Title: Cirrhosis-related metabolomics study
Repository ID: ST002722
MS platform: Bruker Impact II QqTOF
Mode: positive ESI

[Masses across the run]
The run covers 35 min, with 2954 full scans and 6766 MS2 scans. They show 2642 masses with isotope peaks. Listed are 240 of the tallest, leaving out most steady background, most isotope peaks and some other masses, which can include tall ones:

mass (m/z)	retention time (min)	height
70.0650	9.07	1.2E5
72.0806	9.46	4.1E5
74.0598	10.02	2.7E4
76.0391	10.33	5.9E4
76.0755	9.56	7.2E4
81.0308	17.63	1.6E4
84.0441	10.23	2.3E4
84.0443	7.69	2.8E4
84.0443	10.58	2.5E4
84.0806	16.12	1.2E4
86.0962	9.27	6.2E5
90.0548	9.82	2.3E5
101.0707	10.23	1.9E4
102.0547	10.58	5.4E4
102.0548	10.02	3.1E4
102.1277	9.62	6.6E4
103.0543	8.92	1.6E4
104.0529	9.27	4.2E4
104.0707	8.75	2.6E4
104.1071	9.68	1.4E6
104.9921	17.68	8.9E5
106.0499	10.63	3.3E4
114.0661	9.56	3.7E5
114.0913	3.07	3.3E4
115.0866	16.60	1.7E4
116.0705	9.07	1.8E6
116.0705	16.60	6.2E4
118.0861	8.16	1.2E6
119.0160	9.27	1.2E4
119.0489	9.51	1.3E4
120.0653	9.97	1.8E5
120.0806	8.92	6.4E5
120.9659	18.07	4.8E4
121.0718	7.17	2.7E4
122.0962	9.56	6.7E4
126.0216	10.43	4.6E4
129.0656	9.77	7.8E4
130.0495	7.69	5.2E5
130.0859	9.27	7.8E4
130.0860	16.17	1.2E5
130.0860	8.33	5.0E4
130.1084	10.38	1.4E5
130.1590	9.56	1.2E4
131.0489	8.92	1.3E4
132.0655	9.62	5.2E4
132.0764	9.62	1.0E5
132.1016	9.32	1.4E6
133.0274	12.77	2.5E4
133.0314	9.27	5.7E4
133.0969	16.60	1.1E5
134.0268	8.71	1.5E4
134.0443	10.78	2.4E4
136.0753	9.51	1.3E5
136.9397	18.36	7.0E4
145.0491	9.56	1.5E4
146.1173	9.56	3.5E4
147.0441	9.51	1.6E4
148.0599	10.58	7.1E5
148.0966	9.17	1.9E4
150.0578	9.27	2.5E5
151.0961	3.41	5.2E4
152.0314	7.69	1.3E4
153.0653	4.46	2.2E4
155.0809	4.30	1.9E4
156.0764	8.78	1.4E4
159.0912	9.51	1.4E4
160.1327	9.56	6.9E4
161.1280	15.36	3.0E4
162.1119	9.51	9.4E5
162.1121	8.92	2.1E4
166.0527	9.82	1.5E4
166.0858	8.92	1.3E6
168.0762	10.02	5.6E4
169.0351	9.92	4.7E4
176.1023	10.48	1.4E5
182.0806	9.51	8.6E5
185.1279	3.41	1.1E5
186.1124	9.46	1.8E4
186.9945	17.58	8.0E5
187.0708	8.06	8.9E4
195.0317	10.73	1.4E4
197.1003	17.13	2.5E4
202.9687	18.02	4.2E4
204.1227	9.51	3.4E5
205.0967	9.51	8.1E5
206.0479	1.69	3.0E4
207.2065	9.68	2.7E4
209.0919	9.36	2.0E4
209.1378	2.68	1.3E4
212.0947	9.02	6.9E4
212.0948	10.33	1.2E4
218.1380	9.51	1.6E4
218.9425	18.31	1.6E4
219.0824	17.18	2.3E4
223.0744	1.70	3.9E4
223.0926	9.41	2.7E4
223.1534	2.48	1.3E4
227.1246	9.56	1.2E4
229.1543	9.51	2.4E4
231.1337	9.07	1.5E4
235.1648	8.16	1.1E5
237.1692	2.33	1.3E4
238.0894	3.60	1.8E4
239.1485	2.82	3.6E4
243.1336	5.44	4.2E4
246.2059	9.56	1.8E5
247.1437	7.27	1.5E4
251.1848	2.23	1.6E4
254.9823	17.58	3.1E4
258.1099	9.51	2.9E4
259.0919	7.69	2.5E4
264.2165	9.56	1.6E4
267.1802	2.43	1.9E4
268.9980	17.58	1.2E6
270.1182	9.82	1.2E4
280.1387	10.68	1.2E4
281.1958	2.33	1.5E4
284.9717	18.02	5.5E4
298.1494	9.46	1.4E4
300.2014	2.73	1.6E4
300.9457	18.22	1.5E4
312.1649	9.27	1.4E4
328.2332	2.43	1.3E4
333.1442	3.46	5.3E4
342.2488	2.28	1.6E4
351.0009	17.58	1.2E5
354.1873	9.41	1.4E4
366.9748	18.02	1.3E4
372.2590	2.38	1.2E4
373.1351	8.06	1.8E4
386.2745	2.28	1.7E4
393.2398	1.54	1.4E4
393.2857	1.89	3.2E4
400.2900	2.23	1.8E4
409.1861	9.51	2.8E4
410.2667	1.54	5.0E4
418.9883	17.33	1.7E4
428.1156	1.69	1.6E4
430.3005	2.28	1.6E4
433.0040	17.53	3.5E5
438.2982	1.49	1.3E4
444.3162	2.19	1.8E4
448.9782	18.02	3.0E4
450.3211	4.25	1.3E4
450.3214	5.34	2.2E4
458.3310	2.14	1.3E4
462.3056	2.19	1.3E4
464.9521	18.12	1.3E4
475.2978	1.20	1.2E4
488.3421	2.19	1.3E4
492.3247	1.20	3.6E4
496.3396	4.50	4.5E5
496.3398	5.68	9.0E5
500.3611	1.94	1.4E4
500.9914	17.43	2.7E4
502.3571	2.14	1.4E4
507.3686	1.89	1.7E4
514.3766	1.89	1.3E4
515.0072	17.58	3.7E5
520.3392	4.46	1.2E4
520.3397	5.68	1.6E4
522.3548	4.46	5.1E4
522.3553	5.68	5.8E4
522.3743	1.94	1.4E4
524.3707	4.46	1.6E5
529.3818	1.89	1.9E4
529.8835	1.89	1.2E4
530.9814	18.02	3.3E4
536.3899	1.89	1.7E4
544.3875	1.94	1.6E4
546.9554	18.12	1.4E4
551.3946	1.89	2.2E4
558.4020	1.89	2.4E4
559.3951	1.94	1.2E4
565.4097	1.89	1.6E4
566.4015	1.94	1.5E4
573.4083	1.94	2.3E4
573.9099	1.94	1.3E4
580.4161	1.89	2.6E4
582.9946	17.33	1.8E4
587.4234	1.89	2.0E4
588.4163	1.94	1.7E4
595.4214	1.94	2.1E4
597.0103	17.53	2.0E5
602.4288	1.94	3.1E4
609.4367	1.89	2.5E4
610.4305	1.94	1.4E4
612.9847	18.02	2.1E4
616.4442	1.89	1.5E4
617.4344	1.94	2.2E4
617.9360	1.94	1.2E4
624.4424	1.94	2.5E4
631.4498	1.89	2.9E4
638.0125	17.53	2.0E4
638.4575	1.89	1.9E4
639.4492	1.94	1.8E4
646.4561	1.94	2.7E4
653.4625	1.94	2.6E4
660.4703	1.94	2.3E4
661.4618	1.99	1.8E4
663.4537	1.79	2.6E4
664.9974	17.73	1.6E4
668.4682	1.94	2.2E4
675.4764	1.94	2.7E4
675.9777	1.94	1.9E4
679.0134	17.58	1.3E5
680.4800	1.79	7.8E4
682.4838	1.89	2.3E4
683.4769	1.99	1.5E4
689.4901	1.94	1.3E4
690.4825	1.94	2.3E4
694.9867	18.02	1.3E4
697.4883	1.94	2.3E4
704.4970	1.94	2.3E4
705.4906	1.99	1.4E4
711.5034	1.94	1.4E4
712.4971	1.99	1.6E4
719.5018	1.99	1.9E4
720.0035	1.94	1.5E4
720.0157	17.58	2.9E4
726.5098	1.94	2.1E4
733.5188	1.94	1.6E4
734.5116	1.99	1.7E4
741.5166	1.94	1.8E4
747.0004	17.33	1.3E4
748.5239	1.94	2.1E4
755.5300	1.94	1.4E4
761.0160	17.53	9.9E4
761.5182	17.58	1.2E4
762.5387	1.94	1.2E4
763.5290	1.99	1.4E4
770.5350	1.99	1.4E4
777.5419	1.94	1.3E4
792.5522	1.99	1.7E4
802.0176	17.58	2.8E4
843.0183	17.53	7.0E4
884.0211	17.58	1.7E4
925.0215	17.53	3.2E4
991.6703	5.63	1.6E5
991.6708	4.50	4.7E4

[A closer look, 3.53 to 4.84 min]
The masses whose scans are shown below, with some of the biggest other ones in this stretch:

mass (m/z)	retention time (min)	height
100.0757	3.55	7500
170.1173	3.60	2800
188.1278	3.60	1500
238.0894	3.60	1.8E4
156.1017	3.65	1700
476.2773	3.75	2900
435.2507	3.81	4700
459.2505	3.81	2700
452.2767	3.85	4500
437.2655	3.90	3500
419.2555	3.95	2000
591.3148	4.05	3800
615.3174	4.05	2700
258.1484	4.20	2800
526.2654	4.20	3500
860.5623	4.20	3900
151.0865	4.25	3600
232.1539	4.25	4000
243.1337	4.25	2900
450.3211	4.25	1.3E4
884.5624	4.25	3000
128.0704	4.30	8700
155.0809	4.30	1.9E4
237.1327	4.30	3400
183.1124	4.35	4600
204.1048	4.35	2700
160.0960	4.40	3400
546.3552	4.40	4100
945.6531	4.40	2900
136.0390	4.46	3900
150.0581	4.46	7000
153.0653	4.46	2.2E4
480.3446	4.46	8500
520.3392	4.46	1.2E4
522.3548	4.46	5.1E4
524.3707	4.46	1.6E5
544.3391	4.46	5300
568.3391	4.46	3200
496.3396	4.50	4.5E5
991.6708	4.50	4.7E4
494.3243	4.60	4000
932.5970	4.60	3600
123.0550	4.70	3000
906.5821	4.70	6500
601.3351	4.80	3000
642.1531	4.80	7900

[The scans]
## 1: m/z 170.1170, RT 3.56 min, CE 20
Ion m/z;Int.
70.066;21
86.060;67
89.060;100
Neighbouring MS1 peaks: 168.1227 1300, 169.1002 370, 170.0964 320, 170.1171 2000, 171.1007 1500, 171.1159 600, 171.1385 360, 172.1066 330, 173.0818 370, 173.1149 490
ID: Tentative composition C9H16NO2+. This scan alone may not settle the call.
Assigned peaks: 86.060 C4H8NO+ | 70.066 C4H8N+

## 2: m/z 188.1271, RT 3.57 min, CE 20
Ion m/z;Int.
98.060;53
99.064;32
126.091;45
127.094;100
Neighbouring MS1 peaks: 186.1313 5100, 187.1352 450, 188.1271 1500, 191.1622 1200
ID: Tentative composition C9H18NO3+. Another ion of the same compound would help confirm this. Much of the strong signal is not assigned to this ion.

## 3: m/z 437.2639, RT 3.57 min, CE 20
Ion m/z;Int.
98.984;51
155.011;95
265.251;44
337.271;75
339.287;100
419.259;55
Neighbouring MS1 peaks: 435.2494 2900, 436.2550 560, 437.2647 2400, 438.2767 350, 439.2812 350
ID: Likely formula C21H41O7P ([M+H]+, ion C21H42O7P+). Likely class: Glycerophospholipids.
Assigned peaks: 419.259 C21H40O6P+ | 339.287 C21H39O3+ | 337.271 C21H37O3+ | 265.251 C18H33O+ | 155.011 C3H8O5P+ | 98.984 H4O4P+

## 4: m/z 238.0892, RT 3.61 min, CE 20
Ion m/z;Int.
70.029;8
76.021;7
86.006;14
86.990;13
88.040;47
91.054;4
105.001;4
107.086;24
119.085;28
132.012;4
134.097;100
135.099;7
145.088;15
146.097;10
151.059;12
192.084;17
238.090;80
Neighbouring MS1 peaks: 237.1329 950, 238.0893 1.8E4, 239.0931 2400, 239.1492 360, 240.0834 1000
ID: Tentatively 2-(3,4-dimethylphenyl)-1,3-thiazolidine-4-carboxylic acid, Cc1ccc(C2NC(C(=O)O)CS2)cc1C or a related isomer (C12H15NO2S, [M+H]+). Likely class: Carboxylic acids and derivatives.
Assigned peaks: 238.090 C12H16NO2S+ precursor | 192.084 C11H14NS+ | 151.059 C9H11S+ | 146.097 C10H12N+ | 134.097 C9H12N+ | 132.012 C4H6NO2S+ | 119.085 C9H11+ | 107.086 C8H11+ | 105.001 C3H5O2S+ | 91.054 C7H7+ | 88.040 C3H6NO2+ | 86.990 C3H3OS+ | 86.006 C3H4NS+ | 76.021 C2H6NS+ | 70.029 C3H4NO+

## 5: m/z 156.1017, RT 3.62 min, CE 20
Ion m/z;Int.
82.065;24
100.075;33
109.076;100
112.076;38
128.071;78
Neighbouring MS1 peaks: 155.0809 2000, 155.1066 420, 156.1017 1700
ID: Likely formula C8H13NO2 ([M+H]+, ion C8H14NO2+).
Assigned peaks: 128.071 C6H10NO2+ | 112.076 C6H10NO+ | 100.075 C5H10NO+ | 82.065 C5H8N+

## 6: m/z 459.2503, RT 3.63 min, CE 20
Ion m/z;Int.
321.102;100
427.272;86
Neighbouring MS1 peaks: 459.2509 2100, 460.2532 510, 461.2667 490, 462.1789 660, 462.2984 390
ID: Comes out with scan 3, and the two masses fit one molecule, C21H41O7P, as [M+H]+ there and [M+Na]+ here. That would make the ion C21H41NaO7P+.

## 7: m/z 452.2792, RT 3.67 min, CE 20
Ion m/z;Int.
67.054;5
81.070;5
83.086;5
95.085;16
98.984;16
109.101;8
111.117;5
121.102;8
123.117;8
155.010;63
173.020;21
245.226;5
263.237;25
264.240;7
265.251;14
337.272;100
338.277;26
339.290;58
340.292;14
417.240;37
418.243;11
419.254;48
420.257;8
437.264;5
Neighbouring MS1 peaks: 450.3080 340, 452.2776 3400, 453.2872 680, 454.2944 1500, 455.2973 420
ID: Tentative composition C21H43NO7P+. Likely class: Glycerophospholipids.
Assigned peaks: 417.240 C21H38O6P+ | 265.251 C18H33O+ | 263.237 C18H31O+ | 245.226 C18H29+ | 173.020 C3H10O6P+ | 155.010 C3H8O5P+ | 123.117 C9H15+ | 121.102 C9H13+ | 111.117 C8H15+ | 109.101 C8H13+ | 98.984 H4O4P+ | 95.085 C7H11+ | 83.086 C6H11+ | 81.070 C6H9+ | 67.054 C5H7+

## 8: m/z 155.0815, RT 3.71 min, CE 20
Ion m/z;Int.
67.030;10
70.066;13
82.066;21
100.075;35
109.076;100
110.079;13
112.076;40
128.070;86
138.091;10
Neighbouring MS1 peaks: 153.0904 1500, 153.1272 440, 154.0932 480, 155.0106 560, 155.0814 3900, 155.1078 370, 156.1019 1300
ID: [M+H]+ of C7H10N2O2, probably 1-(cyanomethyl)pyrrolidine-2-carboxylic acid, N#CCN1CCCC1C(=O)O. Likely class: Carboxylic acids and derivatives.
Assigned peaks: 128.070 C6H10NO2+ | 112.076 C6H10NO+ | 109.076 C6H9N2+ | 100.075 C5H10NO+ | 82.066 C5H8N+ | 70.066 C4H8N+ pyrrolinium (proline/pyrrolidine immonium) | 67.030 C3H3N2+
Candidates for C7H10N2O2 [M+H]+, with the chance of each: 0.71 1-(cyanomethyl)pyrrolidine-2-carboxylic acid, N#CCN1CCCC1C(=O)O | 0.29 other

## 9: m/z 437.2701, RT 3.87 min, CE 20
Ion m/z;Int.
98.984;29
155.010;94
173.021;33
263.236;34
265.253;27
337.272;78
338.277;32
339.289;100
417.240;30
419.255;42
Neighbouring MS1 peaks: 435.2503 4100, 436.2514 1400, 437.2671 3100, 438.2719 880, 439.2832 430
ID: Likely formula C21H41O7P ([M+H]+, ion C21H42O7P+). Likely class: Glycerophospholipids.
Assigned peaks: 419.255 C21H40O6P+ | 339.289 C21H39O3+ | 337.272 C21H37O3+ | 265.253 C18H33O+ | 263.236 C18H31O+ | 173.021 C3H10O6P+ | 155.010 C3H8O5P+ | 98.984 H4O4P+

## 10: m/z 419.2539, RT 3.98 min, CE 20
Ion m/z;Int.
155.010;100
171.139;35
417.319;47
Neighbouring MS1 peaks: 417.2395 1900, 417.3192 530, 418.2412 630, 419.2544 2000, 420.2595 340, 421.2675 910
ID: Comes out with scan 9, whose fragments include this mass, so it may be a piece formed before the scan. Going by this scan only: Tentative composition C21H40O6P+. Another ion of the same compound would help confirm this.
Assigned peaks: 171.139 C10H19O2+ | 155.010 C3H8O5P+

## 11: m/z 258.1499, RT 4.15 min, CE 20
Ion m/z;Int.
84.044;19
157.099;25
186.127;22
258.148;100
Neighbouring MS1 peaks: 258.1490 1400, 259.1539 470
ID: Ion formula C16H20NO2+; adduct and structure open. This scan alone may not settle the call.
Assigned peaks: 258.148 C16H20NO2+ precursor | 186.127 C13H16N+ | 157.099 C12H13+ | 84.044 C4H6NO+

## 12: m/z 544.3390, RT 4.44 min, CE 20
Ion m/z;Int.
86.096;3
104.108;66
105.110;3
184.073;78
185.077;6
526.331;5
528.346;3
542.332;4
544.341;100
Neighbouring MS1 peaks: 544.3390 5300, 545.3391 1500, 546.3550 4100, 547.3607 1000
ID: Likely the lipid LPC 20:4 (C28H50NO7P, [M+H]+).
Assigned peaks: 544.341 C28H51NO7P+ precursor | 526.331 C28H49NO6P+ | 184.073 C5H15NO4P+ | 104.108 C5H14NO+ | 86.096 C5H12N+

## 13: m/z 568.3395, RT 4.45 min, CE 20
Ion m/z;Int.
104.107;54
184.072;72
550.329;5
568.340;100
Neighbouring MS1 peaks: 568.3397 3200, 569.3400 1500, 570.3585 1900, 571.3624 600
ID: Likely formula C30H50NO7P ([M+H]+, ion C30H51NO7P+). Likely class: Glycerophospholipids.
Assigned peaks: 568.340 C30H51NO7P+ precursor | 550.329 C30H49NO6P+ | 184.072 C5H15NO4P+ | 104.107 C5H14NO+

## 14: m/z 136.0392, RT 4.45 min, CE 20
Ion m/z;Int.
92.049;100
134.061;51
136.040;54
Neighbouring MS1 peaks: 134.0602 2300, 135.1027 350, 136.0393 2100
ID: Tentative composition C7H6NO2+.
Assigned peaks: 136.040 C7H6NO2+ precursor | 92.049 C6H6N+

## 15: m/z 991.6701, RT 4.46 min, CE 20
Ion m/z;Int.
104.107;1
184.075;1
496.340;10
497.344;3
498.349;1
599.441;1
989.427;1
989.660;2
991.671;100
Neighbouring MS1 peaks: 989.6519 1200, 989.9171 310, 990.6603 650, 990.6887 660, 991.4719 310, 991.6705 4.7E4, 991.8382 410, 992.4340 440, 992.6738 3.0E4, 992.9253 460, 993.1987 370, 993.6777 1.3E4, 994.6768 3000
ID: Tentative composition C48H101N2O14P2+.
Assigned peaks: 991.671 C48H101N2O14P2+ precursor | 104.107 C5H14NO+

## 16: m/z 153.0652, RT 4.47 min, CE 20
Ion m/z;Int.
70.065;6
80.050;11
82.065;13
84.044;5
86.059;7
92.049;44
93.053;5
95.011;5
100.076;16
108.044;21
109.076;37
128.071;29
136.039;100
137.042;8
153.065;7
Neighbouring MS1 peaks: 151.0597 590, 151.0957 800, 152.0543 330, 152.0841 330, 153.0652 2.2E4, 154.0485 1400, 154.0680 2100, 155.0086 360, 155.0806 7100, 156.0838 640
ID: Likely formula C7H8N2O2 ([M+H]+, ion C7H9N2O2+). Likely class: Pyridines and derivatives.
Assigned peaks: 153.065 C7H9N2O2+ precursor | 136.039 C7H6NO2+ | 109.076 C6H9N2+ | 108.044 C6H6NO+ | 95.011 C5H3O2+ | 92.049 C6H6N+ | 86.059 C4H8NO+ | 84.044 C4H6NO+ | 82.065 C5H8N+ | 80.050 C5H6N+ | 70.065 C4H8N+
Candidates for C7H8N2O2 [M+H]+, with the chance of each: 0.42 N1-Methyl-4-pyridone-3-carboxamide, Cn1ccc(=O)c(C(N)=O)c1 | 0.06 3,5-diaminobenzoic acid, Nc1cc(N)cc(C(=O)O)c1 | 0.52 other

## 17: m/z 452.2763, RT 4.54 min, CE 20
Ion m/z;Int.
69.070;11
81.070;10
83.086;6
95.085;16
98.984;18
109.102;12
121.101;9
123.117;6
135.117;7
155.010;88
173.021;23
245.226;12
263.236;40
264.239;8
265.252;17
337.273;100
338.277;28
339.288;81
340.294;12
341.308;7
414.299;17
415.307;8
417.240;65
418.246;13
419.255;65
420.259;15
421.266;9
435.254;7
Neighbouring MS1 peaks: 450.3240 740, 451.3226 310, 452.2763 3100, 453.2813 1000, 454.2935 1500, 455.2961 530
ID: Tentative composition C21H43NO7P+. Another ion of the same compound would help confirm this.
Assigned peaks: 435.254 C21H40O7P+ | 417.240 C21H38O6P+ | 265.252 C18H33O+ | 263.236 C18H31O+ | 245.226 C18H29+ | 173.021 C3H10O6P+ | 155.010 C3H8O5P+ | 135.117 C10H15+ | 123.117 C9H15+ | 121.101 C9H13+ | 109.102 C8H13+ | 98.984 H4O4P+ | 95.085 C7H11+ | 83.086 C6H11+ | 81.070 C6H9+ | 69.070 C5H9+

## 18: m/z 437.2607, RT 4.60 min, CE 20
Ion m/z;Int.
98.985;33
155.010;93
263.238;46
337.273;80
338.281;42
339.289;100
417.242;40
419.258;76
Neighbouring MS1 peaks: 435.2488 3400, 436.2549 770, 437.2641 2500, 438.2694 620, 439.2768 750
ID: Tentatively the lipid LPA 18:1 (C21H41O7P, [M+H]+).
Assigned peaks: 419.258 C21H40O6P+ | 339.289 C21H39O3+ | 337.273 C21H37O3+ | 263.238 C18H31O+ | 155.010 C3H8O5P+ | 98.985 H4O4P+

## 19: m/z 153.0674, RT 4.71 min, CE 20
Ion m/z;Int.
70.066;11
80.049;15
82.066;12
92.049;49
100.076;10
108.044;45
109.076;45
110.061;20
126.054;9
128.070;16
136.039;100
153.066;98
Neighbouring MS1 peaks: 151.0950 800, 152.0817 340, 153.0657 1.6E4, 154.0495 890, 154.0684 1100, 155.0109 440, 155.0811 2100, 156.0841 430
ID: Likely formula C7H8N2O2 ([M+H]+, ion C7H9N2O2+).
Assigned peaks: 153.066 C7H9N2O2+ precursor | 136.039 C7H6NO2+ | 126.054 C6H8NO2+ | 110.061 C6H8NO+ | 109.076 C6H9N2+ | 108.044 C6H6NO+ | 92.049 C6H6N+ | 82.066 C5H8N+ | 80.049 C5H6N+ | 70.066 C4H8N+
Candidates for C7H8N2O2 [M+H]+, with the chance of each: 0.24 N1-Methyl-4-pyridone-3-carboxamide, Cn1ccc(=O)c(C(N)=O)c1 | 0.76 other

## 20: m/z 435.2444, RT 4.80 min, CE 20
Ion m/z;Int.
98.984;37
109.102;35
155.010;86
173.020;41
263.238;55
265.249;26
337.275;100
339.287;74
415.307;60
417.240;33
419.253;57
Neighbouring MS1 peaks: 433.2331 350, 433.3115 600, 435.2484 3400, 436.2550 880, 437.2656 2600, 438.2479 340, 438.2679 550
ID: Tentatively the lipid LPA 18:2 (C21H39O7P, [M+H]+).
Assigned peaks: 417.240 C21H38O6P+ | 339.287 C21H39O3+ | 337.275 C21H37O3+ | 265.249 C18H33O+ | 263.238 C18H31O+ | 173.020 C3H10O6P+ | 155.010 C3H8O5P+ | 109.102 C8H13+ | 98.984 H4O4P+

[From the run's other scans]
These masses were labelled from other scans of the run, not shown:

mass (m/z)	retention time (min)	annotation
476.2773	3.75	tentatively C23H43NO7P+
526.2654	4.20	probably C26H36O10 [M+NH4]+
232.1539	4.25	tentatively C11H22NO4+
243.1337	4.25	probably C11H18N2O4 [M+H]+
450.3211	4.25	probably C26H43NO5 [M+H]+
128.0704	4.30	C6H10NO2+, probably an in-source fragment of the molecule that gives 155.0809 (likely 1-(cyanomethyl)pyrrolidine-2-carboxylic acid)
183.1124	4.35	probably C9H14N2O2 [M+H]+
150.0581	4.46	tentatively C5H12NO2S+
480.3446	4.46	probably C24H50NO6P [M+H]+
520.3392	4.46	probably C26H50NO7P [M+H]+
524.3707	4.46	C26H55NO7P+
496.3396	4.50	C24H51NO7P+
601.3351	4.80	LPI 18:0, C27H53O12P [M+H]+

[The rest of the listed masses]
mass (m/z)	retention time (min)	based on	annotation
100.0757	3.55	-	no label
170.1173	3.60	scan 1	tentatively C9H16NO2+
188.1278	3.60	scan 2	tentatively C9H18NO3+ (the spectrum may be mixed)
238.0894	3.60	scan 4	tentatively 2-(3,4-dimethylphenyl)-1,3-thiazolidine-4-carboxylic acid or an isomer, C12H15NO2S [M+H]+
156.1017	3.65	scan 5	probably C8H13NO2 [M+H]+
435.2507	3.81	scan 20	tentatively LPA 18:2, C21H39O7P [M+H]+
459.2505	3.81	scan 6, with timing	probably [M+Na]+ of the molecule that gives 437.2655 (tentatively LPA 18:1)
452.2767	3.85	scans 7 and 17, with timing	probably [M+NH4]+ of the molecule that gives 435.2507 (tentatively LPA 18:2)
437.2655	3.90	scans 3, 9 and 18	tentatively LPA 18:1, C21H41O7P [M+H]+
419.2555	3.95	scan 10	tentatively C21H40O6P+
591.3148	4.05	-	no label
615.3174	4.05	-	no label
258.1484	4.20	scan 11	probably C16H20NO2+
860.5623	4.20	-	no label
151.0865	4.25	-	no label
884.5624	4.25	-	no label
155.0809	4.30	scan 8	likely 1-(cyanomethyl)pyrrolidine-2-carboxylic acid, C7H10N2O2 [M+H]+
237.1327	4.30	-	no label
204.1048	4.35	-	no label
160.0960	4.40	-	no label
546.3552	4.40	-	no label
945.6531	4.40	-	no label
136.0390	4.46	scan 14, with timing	probably [M+H-NH3]+ of the molecule that gives 153.0653 (C7H8N2O2)
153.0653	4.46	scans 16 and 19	probably C7H8N2O2 [M+H]+
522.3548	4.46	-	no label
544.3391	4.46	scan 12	likely LPC 20:4, C28H50NO7P [M+H]+
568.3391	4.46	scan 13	probably C30H50NO7P [M+H]+
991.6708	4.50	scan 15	tentatively C48H101N2O14P2+
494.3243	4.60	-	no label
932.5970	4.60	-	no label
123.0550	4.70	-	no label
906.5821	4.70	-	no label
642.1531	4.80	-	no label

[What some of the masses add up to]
- At 3.81 min, 2 masses probably come from one molecule, tentatively LPA 18:2 (C21H39O7P): 435.2507 [M+H]+ and 452.2767 [M+NH4]+.
- At 3.90 min, 2 masses probably come from one molecule, tentatively LPA 18:1 (C21H41O7P): 437.2655 [M+H]+ and 459.2505 [M+Na]+.
- At 4.30 min, 2 masses probably come from one molecule, likely 1-(cyanomethyl)pyrrolidine-2-carboxylic acid (C7H10N2O2): 155.0809 [M+H]+ and 128.0704 fragment.
- At 4.46 min, 2 masses probably come from one molecule, C7H8N2O2: 153.0653 [M+H]+ and 136.0390 [M+H-NH3]+.